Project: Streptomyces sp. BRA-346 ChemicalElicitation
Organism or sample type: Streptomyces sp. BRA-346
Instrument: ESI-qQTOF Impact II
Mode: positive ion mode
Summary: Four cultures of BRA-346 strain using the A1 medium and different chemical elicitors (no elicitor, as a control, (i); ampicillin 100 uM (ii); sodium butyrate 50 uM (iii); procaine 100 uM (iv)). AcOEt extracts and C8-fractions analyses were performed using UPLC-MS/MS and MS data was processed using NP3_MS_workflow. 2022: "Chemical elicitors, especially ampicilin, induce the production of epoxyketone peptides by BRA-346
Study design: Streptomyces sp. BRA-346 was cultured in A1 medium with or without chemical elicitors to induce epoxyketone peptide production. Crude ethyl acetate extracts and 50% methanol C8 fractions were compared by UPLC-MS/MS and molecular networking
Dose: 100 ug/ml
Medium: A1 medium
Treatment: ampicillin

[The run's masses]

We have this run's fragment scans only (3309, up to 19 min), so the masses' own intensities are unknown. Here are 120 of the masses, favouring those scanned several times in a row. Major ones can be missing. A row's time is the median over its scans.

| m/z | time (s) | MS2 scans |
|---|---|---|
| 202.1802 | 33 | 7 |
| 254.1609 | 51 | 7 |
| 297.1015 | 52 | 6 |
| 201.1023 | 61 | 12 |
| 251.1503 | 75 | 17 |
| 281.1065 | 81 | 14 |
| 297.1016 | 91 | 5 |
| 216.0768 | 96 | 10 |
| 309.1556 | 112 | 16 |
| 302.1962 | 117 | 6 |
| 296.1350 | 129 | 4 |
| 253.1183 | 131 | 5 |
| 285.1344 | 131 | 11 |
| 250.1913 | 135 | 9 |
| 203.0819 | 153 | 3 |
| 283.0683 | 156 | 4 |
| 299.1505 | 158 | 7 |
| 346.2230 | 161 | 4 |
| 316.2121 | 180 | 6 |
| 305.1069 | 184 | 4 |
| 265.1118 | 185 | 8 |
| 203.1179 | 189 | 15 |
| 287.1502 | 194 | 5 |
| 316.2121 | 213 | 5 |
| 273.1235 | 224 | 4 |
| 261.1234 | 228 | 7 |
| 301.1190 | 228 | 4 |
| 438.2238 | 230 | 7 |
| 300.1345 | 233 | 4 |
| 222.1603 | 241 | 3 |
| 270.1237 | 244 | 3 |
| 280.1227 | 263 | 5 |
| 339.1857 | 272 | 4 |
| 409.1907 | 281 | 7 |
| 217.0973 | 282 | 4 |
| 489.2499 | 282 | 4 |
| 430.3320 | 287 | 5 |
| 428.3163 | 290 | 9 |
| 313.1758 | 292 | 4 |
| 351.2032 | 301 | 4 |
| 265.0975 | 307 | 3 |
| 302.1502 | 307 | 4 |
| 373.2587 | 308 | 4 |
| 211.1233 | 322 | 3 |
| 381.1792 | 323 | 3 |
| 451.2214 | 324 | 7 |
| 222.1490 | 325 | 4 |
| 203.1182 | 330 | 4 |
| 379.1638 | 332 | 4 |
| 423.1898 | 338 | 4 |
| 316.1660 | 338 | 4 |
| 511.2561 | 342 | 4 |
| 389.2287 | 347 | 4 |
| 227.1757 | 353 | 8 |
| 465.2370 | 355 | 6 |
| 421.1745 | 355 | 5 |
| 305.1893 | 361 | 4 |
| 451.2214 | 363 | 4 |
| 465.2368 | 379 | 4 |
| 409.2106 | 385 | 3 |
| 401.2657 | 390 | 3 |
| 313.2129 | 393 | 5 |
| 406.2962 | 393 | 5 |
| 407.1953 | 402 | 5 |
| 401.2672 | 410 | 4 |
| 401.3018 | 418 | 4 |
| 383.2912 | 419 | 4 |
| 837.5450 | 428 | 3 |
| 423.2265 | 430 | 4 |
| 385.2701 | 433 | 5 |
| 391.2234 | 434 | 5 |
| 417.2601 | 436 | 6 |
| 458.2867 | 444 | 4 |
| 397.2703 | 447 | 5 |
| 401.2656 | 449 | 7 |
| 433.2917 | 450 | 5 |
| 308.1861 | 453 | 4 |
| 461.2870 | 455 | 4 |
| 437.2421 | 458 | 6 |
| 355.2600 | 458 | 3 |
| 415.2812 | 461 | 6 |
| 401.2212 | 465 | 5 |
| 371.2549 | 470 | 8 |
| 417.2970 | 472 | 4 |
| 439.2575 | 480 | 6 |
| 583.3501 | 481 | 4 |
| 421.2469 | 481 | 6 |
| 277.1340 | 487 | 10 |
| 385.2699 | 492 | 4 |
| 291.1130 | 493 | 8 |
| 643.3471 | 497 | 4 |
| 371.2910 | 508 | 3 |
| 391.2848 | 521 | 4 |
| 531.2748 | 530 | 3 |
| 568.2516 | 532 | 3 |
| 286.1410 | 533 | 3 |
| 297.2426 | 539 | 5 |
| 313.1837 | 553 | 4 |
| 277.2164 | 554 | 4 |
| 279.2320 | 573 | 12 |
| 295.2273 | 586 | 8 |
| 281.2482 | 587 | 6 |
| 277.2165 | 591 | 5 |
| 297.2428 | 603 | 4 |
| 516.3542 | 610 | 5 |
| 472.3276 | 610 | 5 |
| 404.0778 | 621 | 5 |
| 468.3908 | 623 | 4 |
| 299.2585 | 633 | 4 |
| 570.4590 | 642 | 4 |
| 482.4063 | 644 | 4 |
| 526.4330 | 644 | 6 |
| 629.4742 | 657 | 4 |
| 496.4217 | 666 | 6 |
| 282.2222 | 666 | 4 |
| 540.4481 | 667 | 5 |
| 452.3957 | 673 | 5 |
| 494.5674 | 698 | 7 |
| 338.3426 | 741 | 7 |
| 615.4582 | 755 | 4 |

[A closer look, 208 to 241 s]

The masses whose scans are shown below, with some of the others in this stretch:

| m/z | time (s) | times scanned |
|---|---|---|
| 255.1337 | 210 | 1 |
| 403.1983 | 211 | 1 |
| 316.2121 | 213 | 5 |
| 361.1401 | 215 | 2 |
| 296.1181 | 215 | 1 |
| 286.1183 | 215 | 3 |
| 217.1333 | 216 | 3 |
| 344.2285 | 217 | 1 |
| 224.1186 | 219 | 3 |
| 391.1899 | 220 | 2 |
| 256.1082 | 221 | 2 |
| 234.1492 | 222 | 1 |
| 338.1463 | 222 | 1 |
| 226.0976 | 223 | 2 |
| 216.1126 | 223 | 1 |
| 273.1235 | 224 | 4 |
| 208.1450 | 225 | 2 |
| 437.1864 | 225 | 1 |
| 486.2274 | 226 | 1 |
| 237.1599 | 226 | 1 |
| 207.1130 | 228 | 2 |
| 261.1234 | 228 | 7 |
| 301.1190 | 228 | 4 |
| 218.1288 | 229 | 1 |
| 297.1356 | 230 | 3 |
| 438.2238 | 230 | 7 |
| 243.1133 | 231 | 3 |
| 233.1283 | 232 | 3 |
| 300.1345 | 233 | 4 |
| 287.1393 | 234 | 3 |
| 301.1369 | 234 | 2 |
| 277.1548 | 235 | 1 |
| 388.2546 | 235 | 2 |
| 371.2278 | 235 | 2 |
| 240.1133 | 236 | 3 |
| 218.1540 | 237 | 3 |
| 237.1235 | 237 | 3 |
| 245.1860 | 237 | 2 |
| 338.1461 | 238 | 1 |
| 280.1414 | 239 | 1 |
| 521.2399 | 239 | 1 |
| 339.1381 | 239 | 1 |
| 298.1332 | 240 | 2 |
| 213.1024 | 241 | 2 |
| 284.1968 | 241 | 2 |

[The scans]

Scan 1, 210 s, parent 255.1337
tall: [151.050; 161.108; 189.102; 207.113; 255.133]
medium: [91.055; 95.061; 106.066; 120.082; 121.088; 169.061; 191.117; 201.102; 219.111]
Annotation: Ion C12H19N2O4+, likely [M+H]+ of C12H18N2O4; structure open. (p = 0.82).
Annotated peaks:
  91.055 C7H7+ loss of C5H12N2O4
  95.061 C5H7N2+ loss of C7H12O4
  106.066 C7H8N+ loss of C5H11NO4
  120.082 C8H10N+ loss of C4H9NO4
  151.050 C7H7N2O2+ loss of C5H12O2
  161.108 C10H13N2+ loss of C2H6O4
  169.061 C7H9N2O3+ loss of C5H10O
  207.113 C11H15N2O2+ loss of CH4O2
  255.133 precursor

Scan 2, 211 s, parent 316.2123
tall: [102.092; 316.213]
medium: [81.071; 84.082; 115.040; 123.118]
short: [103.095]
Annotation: Ion C16H30NO5+, likely [M+H]+ of C16H29NO5; structure open. (p = 0.91).
Structure candidates for C16H29NO5 [M+H]+, most likely first:
  COC(=O)CCC(=O)OCCN1C(C)(C)CC(O)CC1(C)C (0.11)
  CC1(C)CC(OC(=O)CCCC(=O)O)CC(C)(C)N1CCO (in silico) (0.03)
  COC(=O)CCC(=O)OC1CC(C)(C)N(CCO)C(C)(C)C1 (in silico) (0.03)
  not listed (0.83)
Annotated peaks:
  81.071 C6H9+
  84.082 C5H10N+
  102.092 C5H12NO+
  115.040 C5H7O3+
  123.118 C9H15+ loss of C7H15NO5
  316.213 precursor

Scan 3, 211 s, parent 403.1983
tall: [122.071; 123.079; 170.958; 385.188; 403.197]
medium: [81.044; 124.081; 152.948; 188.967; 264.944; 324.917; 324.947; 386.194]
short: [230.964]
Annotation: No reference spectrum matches. Formula: undetermined. Precursor loses H2O to 385.188. Fragments with one fitting formula: 122.071 C6H8N3+, 81.044 C4H5N2+.

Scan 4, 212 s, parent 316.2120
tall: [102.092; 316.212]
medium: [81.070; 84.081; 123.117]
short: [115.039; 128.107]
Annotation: Ion C16H30NO5+, likely [M+H]+ of C16H29NO5; structure open. (p = 0.92). Likely class: Fatty Acyls.
Structure candidates for C16H29NO5 [M+H]+, most likely first:
  COC(=O)CCC(=O)OCCN1C(C)(C)CC(O)CC1(C)C (0.11)
  CC1(C)CC(OC(=O)CCCC(=O)O)CC(C)(C)N1CCO (in silico) (0.03)
  COC(=O)CCC(=O)OC1CC(C)(C)N(CCO)C(C)(C)C1 (in silico) (0.03)
  not listed (0.83)
Annotated peaks:
  81.070 C6H9+
  84.081 C5H10N+
  102.092 C5H12NO+
  115.039 C5H7O3+
  123.117 C9H15+ loss of C7H15NO5
  316.212 precursor

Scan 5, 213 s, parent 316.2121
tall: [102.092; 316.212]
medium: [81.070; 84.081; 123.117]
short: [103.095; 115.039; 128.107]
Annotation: Ion C16H30NO5+, likely [M+H]+ of C16H29NO5; structure open. (p = 0.92). Likely class: Fatty Acyls.
Structure candidates for C16H29NO5 [M+H]+, most likely first:
  COC(=O)CCC(=O)OCCN1C(C)(C)CC(O)CC1(C)C (0.11)
  CC1(C)CC(OC(=O)CCCC(=O)O)CC(C)(C)N1CCO (in silico) (0.03)
  COC(=O)CCC(=O)OC1CC(C)(C)N(CCO)C(C)(C)C1 (in silico) (0.03)
  not listed (0.83)
Annotated peaks:
  81.070 C6H9+
  84.081 C5H10N+
  102.092 C5H12NO+
  123.117 C9H15+ loss of C7H15NO5
  316.212 precursor

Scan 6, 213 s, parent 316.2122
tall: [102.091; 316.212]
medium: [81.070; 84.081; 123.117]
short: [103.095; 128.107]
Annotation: Ion C16H30NO5+, likely [M+H]+ of C16H29NO5; structure open. (p = 0.91). Likely class: Fatty Acyls.
Structure candidates for C16H29NO5 [M+H]+, most likely first:
  COC(=O)CCC(=O)OCCN1C(C)(C)CC(O)CC1(C)C (0.11)
  CC1(C)CC(OC(=O)CCCC(=O)O)CC(C)(C)N1CCO (in silico) (0.03)
  COC(=O)CCC(=O)OC1CC(C)(C)N(CCO)C(C)(C)C1 (in silico) (0.03)
  not listed (0.83)
Annotated peaks:
  81.070 C6H9+
  84.081 C5H10N+
  102.091 C5H12NO+
  123.117 C9H15+ loss of C7H15NO5
  316.212 precursor

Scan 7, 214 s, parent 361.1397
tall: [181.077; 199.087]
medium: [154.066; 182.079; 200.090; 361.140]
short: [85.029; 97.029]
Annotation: Composition C18H21N2O6+; not identified further. (p = 0.98).
Annotated peaks:
  85.029 C4H5O2+
  154.066 C11H8N+
  181.077 C12H9N2+ loss of C6H12O6
  199.087 C12H11N2O+ loss of C6H10O5
  361.140 precursor

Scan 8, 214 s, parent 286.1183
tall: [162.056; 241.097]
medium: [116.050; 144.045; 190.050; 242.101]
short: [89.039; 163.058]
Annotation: Ion C15H16N3O3+, likely [M+H]+ of C15H15N3O3; structure open. (p = 0.98).
Structure candidates for C15H15N3O3 [M+H]+, most likely first:
  NC(=O)C1CCCN1C(=O)c1cc(=O)c2ccccc2[nH]1 (in silico) (0.10)
  not listed (0.90)
Annotated peaks:
  89.039 C7H5+ loss of C8H11N3O3
  116.050 C8H6N+ loss of C7H10N2O3
  144.045 C9H6NO+ loss of C6H10N2O2
  162.056 C9H8NO2+ loss of C6H8N2O
  190.050 C10H8NO3+ loss of C5H8N2
  241.097 C14H13N2O2+ loss of CH3NO

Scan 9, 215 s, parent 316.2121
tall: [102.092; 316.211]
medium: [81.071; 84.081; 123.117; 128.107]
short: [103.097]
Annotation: Ion C16H30NO5+, likely [M+H]+ of C16H29NO5; structure open. (p = 0.92).
Structure candidates for C16H29NO5 [M+H]+, most likely first:
  COC(=O)CCC(=O)OCCN1C(C)(C)CC(O)CC1(C)C (0.11)
  CC1(C)CC(OC(=O)CCCC(=O)O)CC(C)(C)N1CCO (in silico) (0.03)
  COC(=O)CCC(=O)OC1CC(C)(C)N(CCO)C(C)(C)C1 (in silico) (0.03)
  not listed (0.83)
Annotated peaks:
  81.071 C6H9+
  84.081 C5H10N+
  102.092 C5H12NO+
  123.117 C9H15+ loss of C7H15NO5
  128.107 C7H14NO+ loss of C9H16O4
  316.211 precursor

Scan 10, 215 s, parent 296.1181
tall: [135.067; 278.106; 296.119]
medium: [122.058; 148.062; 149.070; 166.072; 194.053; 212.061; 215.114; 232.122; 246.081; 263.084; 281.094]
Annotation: Ion C12H18N5O2S+, likely [M+H]+ of C12H17N5O2S; structure open. (p = 0.79).
Annotated peaks:
  135.067 C6H7N4+ loss of C6H11NO2S
  148.062 C6H6N5+ loss of C6H12O2S
  149.070 C6H7N5+•
  166.072 C6H8N5O+ loss of C6H10OS
  194.053 C9H10N2OS+•
  212.061 C7H10N5OS+ loss of C5H8O
  232.122 C11H14N5O+ loss of CH4OS
  246.081 C11H12N5S+
  263.084 C11H13N5OS+•
  281.094 C11H15N5O2S+•
  296.119 precursor

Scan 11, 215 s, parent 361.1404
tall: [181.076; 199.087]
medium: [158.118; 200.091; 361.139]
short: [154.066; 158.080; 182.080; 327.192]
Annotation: Composition C18H21N2O6+; not identified further. (p = 0.98).
Annotated peaks:
  158.118 C8H16NO2+
  181.076 C12H9N2+ loss of C6H12O6
  199.087 C12H11N2O+ loss of C6H10O5
  361.139 precursor

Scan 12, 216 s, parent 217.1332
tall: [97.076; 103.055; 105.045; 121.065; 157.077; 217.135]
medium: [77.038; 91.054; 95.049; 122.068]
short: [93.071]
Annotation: Ion C13H17N2O+, likely [M+H]+ of C13H16N2O; structure open. (p = 0.86).
Annotated peaks:
  77.038 C6H5+ loss of C7H12N2O
  91.054 C7H7+ loss of C6H10N2O
  93.071 C7H9+ loss of C6H8N2O
  95.049 C6H7O+ loss of C7H10N2
  97.076 C5H9N2+ loss of C8H8O
  103.055 C8H7+ loss of C5H10N2O
  105.045 C6H5N2+ loss of C7H12O
  121.065 C8H9O+ loss of C5H8N2
  157.077 C10H9N2+ loss of C3H8O
  217.135 precursor

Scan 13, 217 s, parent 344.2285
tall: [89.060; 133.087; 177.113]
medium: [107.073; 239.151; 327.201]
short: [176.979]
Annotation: C14H30O8, seen as [M+NH4]+; assigned to heptaethylene glycol, OCCOCCOCCOCCOCCOCCOCCO. (p = 0.95). Likely class: Organooxygen compounds.
Structure candidates for C14H30O8 [M+NH4]+, most likely first:
  heptaethylene glycol, OCCOCCOCCOCCOCCOCCOCCO (0.95)
  not listed (0.05)
Annotated peaks:
  89.060 C4H9O2+
  133.087 C6H13O3+
  177.113 C8H17O4+
  239.151 C10H23O6+ loss of C4H11NO2
  327.201 C14H31O8+ loss of NH3

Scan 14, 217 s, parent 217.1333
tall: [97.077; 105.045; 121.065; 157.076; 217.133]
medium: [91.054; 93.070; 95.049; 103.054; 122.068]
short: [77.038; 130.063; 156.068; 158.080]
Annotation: Ion C13H17N2O+, likely [M+H]+ of C13H16N2O; structure open. (p = 0.86).
Annotated peaks:
  91.054 C7H7+ loss of C6H10N2O
  93.070 C7H9+ loss of C6H8N2O
  95.049 C6H7O+ loss of C7H10N2
  97.077 C5H9N2+ loss of C8H8O
  103.054 C8H7+ loss of C5H10N2O
  105.045 C6H5N2+ loss of C7H12O
  121.065 C8H9O+ loss of C5H8N2
  157.076 C10H9N2+ loss of C3H8O
  217.133 precursor

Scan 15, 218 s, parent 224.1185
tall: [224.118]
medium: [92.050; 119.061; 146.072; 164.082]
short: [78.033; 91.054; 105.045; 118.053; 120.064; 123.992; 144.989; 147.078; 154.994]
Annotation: Composition C14H14N3+; not identified further. (p = 0.98).
Annotated peaks:
  91.054 C7H7+ loss of C7H7N3
  92.050 C6H6N+ loss of C8H8N2
  105.045 C6H5N2+ loss of C8H9N
  119.061 C7H7N2+ loss of C7H7N
  146.072 C8H8N3+ loss of C6H6
  224.118 precursor

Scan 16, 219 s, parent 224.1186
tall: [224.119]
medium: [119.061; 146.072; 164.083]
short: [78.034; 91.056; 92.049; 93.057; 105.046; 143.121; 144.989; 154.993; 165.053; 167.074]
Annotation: Composition C14H14N3+; not identified further. (p = 0.98).
Annotated peaks:
  78.034 C5H4N+ loss of C9H10N2
  92.049 C6H6N+ loss of C8H8N2
  105.046 C6H5N2+ loss of C8H9N
  119.061 C7H7N2+ loss of C7H7N
  146.072 C8H8N3+ loss of C6H6
  224.119 precursor

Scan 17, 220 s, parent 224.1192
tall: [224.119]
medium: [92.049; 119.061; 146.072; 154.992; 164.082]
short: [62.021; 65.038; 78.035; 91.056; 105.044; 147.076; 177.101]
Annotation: Composition C14H14N3+; not identified further. (p = 0.98).
Annotated peaks:
  65.038 C5H5+ loss of C9H9N3
  92.049 C6H6N+ loss of C8H8N2
  105.044 C6H5N2+ loss of C8H9N
  119.061 C7H7N2+ loss of C7H7N
  146.072 C8H8N3+ loss of C6H6
  224.119 precursor

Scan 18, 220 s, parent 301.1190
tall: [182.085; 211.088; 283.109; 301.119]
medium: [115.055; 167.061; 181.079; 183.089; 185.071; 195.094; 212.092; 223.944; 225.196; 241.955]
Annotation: Ion C16H17N2O4+, likely [M+H]+ of C16H16N2O4; structure open. (p = 0.70).
Structure candidates for C16H16N2O4 [M+H]+, most likely first:
  3,4,5-trihydroxy-1-(9H-pyrido[3,4-b]indol-1-yl)pentan-1-one, O=C(CC(O)C(O)CO)c1nccc2c1[nH]c1ccccc12 (0.11)
  3,4,5-trihydroxy-2-(9H-pyrido[3,4-b]indol-1-yl)pentanal, O=CC(c1nccc2c1[nH]c1ccccc12)C(O)C(O)CO (0.04)
  not listed (0.85)
Annotated peaks:
  115.055 C9H7+ loss of C7H10N2O4
  167.061 C11H7N2+ loss of C5H10O4
  182.085 C12H10N2+•
  185.071 C11H9N2O+ loss of C5H8O3
  195.094 C13H11N2+ loss of C3H6O4
  211.088 C13H11N2O+ loss of C3H6O3
  283.109 C16H15N2O3+ loss of H2O
  301.119 precursor

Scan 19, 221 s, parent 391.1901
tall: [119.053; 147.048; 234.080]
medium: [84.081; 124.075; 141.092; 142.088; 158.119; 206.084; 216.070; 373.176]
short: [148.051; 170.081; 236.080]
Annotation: Ion C17H31N2O6S+, likely [M+H]+ of C17H30N2O6S; structure open. (p = 0.80). Likely class: Carboxylic acids and derivatives.
Annotated peaks:
  84.081 C5H10N+
  119.053 C5H11OS+
  141.092 C8H13O2+
  147.048 C6H11O2S+
  158.119 C8H16NO2+
  206.084 C14H10N2+•
  216.070 C9H14NO3S+ loss of C8H17NO3
  234.080 C9H16NO4S+ loss of C8H15NO2

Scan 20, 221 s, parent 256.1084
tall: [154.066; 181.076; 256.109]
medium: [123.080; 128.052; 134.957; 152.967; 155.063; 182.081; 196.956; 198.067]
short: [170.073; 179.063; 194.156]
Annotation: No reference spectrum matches. Formula candidates: C14H14N3O2+ 0.77. Top candidate: [M+H]+ of C14H13N3O2. Under C14H14N3O2+: fragment formulas: 198.067 C11H8N3O+, 181.076 C12H9N2+, 154.066 C11H8N+. Precursor loses C2H5NO2 to 181.076.

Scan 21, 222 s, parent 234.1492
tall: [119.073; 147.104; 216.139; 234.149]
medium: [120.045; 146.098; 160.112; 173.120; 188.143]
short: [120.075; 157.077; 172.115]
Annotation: Composition C14H20NO2+; not identified further. (p = 1.00).
Annotated peaks:
  119.073 C8H9N+•
  120.045 C7H6NO+ loss of C7H14O
  146.098 C10H12N+ loss of C4H8O2
  147.104 C10H13N+•
  160.112 C11H14N+ loss of C3H6O2
  173.120 C12H15N+•
  188.143 C13H18N+ loss of CH2O2
  216.139 C14H18NO+ loss of H2O
  234.149 precursor

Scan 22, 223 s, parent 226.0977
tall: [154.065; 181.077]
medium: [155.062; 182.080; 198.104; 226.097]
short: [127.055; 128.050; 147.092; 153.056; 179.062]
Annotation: Ion C13H12N3O+, likely [M+H]+ of C13H11N3O; structure open. (p = 0.89).
Annotated peaks:
  127.055 C10H7+ loss of C3H5N3O
  154.065 C11H8N+ loss of C2H4N2O
  155.062 C10H7N2+ loss of C3H5NO
  181.077 C12H9N2+ loss of CH3NO
  198.104 C12H12N3+ loss of CO
  226.097 precursor

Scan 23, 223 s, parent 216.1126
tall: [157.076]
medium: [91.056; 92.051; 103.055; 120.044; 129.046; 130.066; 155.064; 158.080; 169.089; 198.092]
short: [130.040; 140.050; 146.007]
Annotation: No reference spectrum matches. Formula candidates: C12H14N3O+ 0.09. Fragments with one fitting formula: 157.076 C10H9N2+, 130.066 C9H8N+, 103.055 C8H7+, 92.051 C6H6N+.

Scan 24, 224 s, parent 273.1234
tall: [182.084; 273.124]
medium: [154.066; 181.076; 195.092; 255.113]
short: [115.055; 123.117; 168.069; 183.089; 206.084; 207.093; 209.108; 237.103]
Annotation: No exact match. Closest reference: Velnacrine, Nc1c2c(nc3ccccc13)CCCC2O ([M+H]+ 215.1179), shifted by +58.0055 (+C2H2O2). Ion C15H17N2O3+, neutral C15H16N2O3. Treat the relationship as a lead only.
Annotated peaks:
  115.055 C9H7+ loss of C6H10N2O3
  154.066 C11H8N+ loss of C4H9NO3
  181.076 C12H9N2+ loss of C3H8O3
  182.084 C12H10N2+•
  195.092 C13H11N2+ loss of C2H6O3
  255.113 C15H15N2O2+ loss of H2O
  273.124 precursor

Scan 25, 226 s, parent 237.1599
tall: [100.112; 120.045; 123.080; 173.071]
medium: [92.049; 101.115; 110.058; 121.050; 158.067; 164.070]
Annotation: [M+H]+ of C13H20N2O2; best candidate, uncertain: Procaine, CCN(CC)CCOC(=O)c1ccc(N)cc1. The call may need more than this one scan. (p = 0.60).
Structure candidates for C13H20N2O2 [M+H]+, most likely first:
  Procaine, CCN(CC)CCOC(=O)c1ccc(N)cc1 (0.60)
  Metabutethamine, CC(C)CNCCOC(=O)c1cccc(N)c1 (0.03)
  not listed (0.37)
Annotated peaks:
  92.049 C6H6N+ loss of C7H15NO2
  100.112 C6H14N+ loss of C7H7NO2
  120.045 C7H6NO+ loss of C6H15NO

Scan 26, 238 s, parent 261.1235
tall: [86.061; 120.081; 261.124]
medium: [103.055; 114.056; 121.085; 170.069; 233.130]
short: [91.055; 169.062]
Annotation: Composition C14H17N2O3+; not identified further. (p = 1.00). Likely class: Carboxylic acids and derivatives.
Annotated peaks:
  86.061 C4H8NO+ loss of C10H9NO2
  103.055 C8H7+ loss of C6H10N2O3
  114.056 C5H8NO2+ loss of C9H9NO
  120.081 C8H10N+ loss of C6H7NO3
  170.069 C7H10N2O3+•
  233.130 C13H17N2O2+ loss of CO
  261.124 precursor

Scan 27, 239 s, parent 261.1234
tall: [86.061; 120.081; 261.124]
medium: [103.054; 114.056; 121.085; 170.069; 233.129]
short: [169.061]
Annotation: Composition C14H17N2O3+; not identified further. (p = 1.00). Likely class: Carboxylic acids and derivatives.
Annotated peaks:
  86.061 C4H8NO+ loss of C10H9NO2
  103.054 C8H7+ loss of C6H10N2O3
  114.056 C5H8NO2+ loss of C9H9NO
  120.081 C8H10N+ loss of C6H7NO3
  170.069 C7H10N2O3+•
  233.129 C13H17N2O2+ loss of CO
  261.124 precursor

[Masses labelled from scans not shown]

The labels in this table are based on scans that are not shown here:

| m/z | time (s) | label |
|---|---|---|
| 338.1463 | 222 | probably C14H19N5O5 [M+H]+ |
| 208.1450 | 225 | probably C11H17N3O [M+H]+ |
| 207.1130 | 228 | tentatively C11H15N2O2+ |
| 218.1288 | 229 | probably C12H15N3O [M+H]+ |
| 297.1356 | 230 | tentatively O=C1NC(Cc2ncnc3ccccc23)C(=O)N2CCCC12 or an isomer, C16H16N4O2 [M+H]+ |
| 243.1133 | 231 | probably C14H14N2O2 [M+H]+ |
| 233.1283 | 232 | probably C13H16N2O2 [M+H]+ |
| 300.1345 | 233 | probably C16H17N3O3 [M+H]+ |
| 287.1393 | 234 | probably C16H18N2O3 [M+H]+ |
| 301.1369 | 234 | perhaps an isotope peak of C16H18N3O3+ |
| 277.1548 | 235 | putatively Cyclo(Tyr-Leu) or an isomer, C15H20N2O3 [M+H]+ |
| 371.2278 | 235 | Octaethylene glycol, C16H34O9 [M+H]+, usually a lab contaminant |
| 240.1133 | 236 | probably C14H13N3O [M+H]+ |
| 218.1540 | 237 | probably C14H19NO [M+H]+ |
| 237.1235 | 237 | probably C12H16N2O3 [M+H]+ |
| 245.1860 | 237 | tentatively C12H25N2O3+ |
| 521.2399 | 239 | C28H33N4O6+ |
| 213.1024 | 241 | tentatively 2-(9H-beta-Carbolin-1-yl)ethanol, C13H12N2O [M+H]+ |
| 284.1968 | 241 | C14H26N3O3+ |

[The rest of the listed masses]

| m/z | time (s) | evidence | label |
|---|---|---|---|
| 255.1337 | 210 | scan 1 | probably C12H18N2O4 [M+H]+ |
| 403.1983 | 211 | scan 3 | unlabelled |
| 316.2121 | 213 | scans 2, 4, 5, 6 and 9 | probably C16H29NO5 [M+H]+ |
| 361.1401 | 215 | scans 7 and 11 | C18H21N2O6+ |
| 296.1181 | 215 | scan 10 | probably C12H17N5O2S [M+H]+ |
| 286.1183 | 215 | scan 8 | probably C15H15N3O3 [M+H]+ |
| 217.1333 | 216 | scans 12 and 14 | probably C13H16N2O [M+H]+ |
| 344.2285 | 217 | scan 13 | heptaethylene glycol, C14H30O8 [M+NH4]+, usually a lab contaminant |
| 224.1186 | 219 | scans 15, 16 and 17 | C14H14N3+ |
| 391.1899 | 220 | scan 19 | probably C17H30N2O6S [M+H]+ |
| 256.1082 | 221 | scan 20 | unlabelled |
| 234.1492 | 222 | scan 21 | C14H20NO2+ |
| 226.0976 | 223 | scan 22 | probably C13H11N3O [M+H]+ |
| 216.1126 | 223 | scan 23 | unlabelled |
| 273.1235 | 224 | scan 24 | probably C15H16N2O3 [M+H]+ |
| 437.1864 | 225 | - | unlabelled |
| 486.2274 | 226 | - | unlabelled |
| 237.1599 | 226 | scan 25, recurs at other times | tentatively Procaine, C13H20N2O2 [M+H]+ (perhaps background, or a peak's tail) |
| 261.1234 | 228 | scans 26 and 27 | C14H17N2O3+ |
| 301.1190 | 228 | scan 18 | probably C16H16N2O4 [M+H]+ |
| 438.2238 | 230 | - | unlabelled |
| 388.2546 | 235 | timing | probably [M+NH4]+ of the molecule that gives 371.2278 (Octaethylene glycol), usually a lab contaminant |
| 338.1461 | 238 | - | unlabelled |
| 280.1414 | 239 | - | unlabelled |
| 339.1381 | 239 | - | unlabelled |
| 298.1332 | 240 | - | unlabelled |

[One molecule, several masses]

- At 235 s, 2 masses probably come from one molecule, Octaethylene glycol (C16H34O9), usually a lab contaminant: 371.2278 [M+H]+ and 388.2546 [M+NH4]+.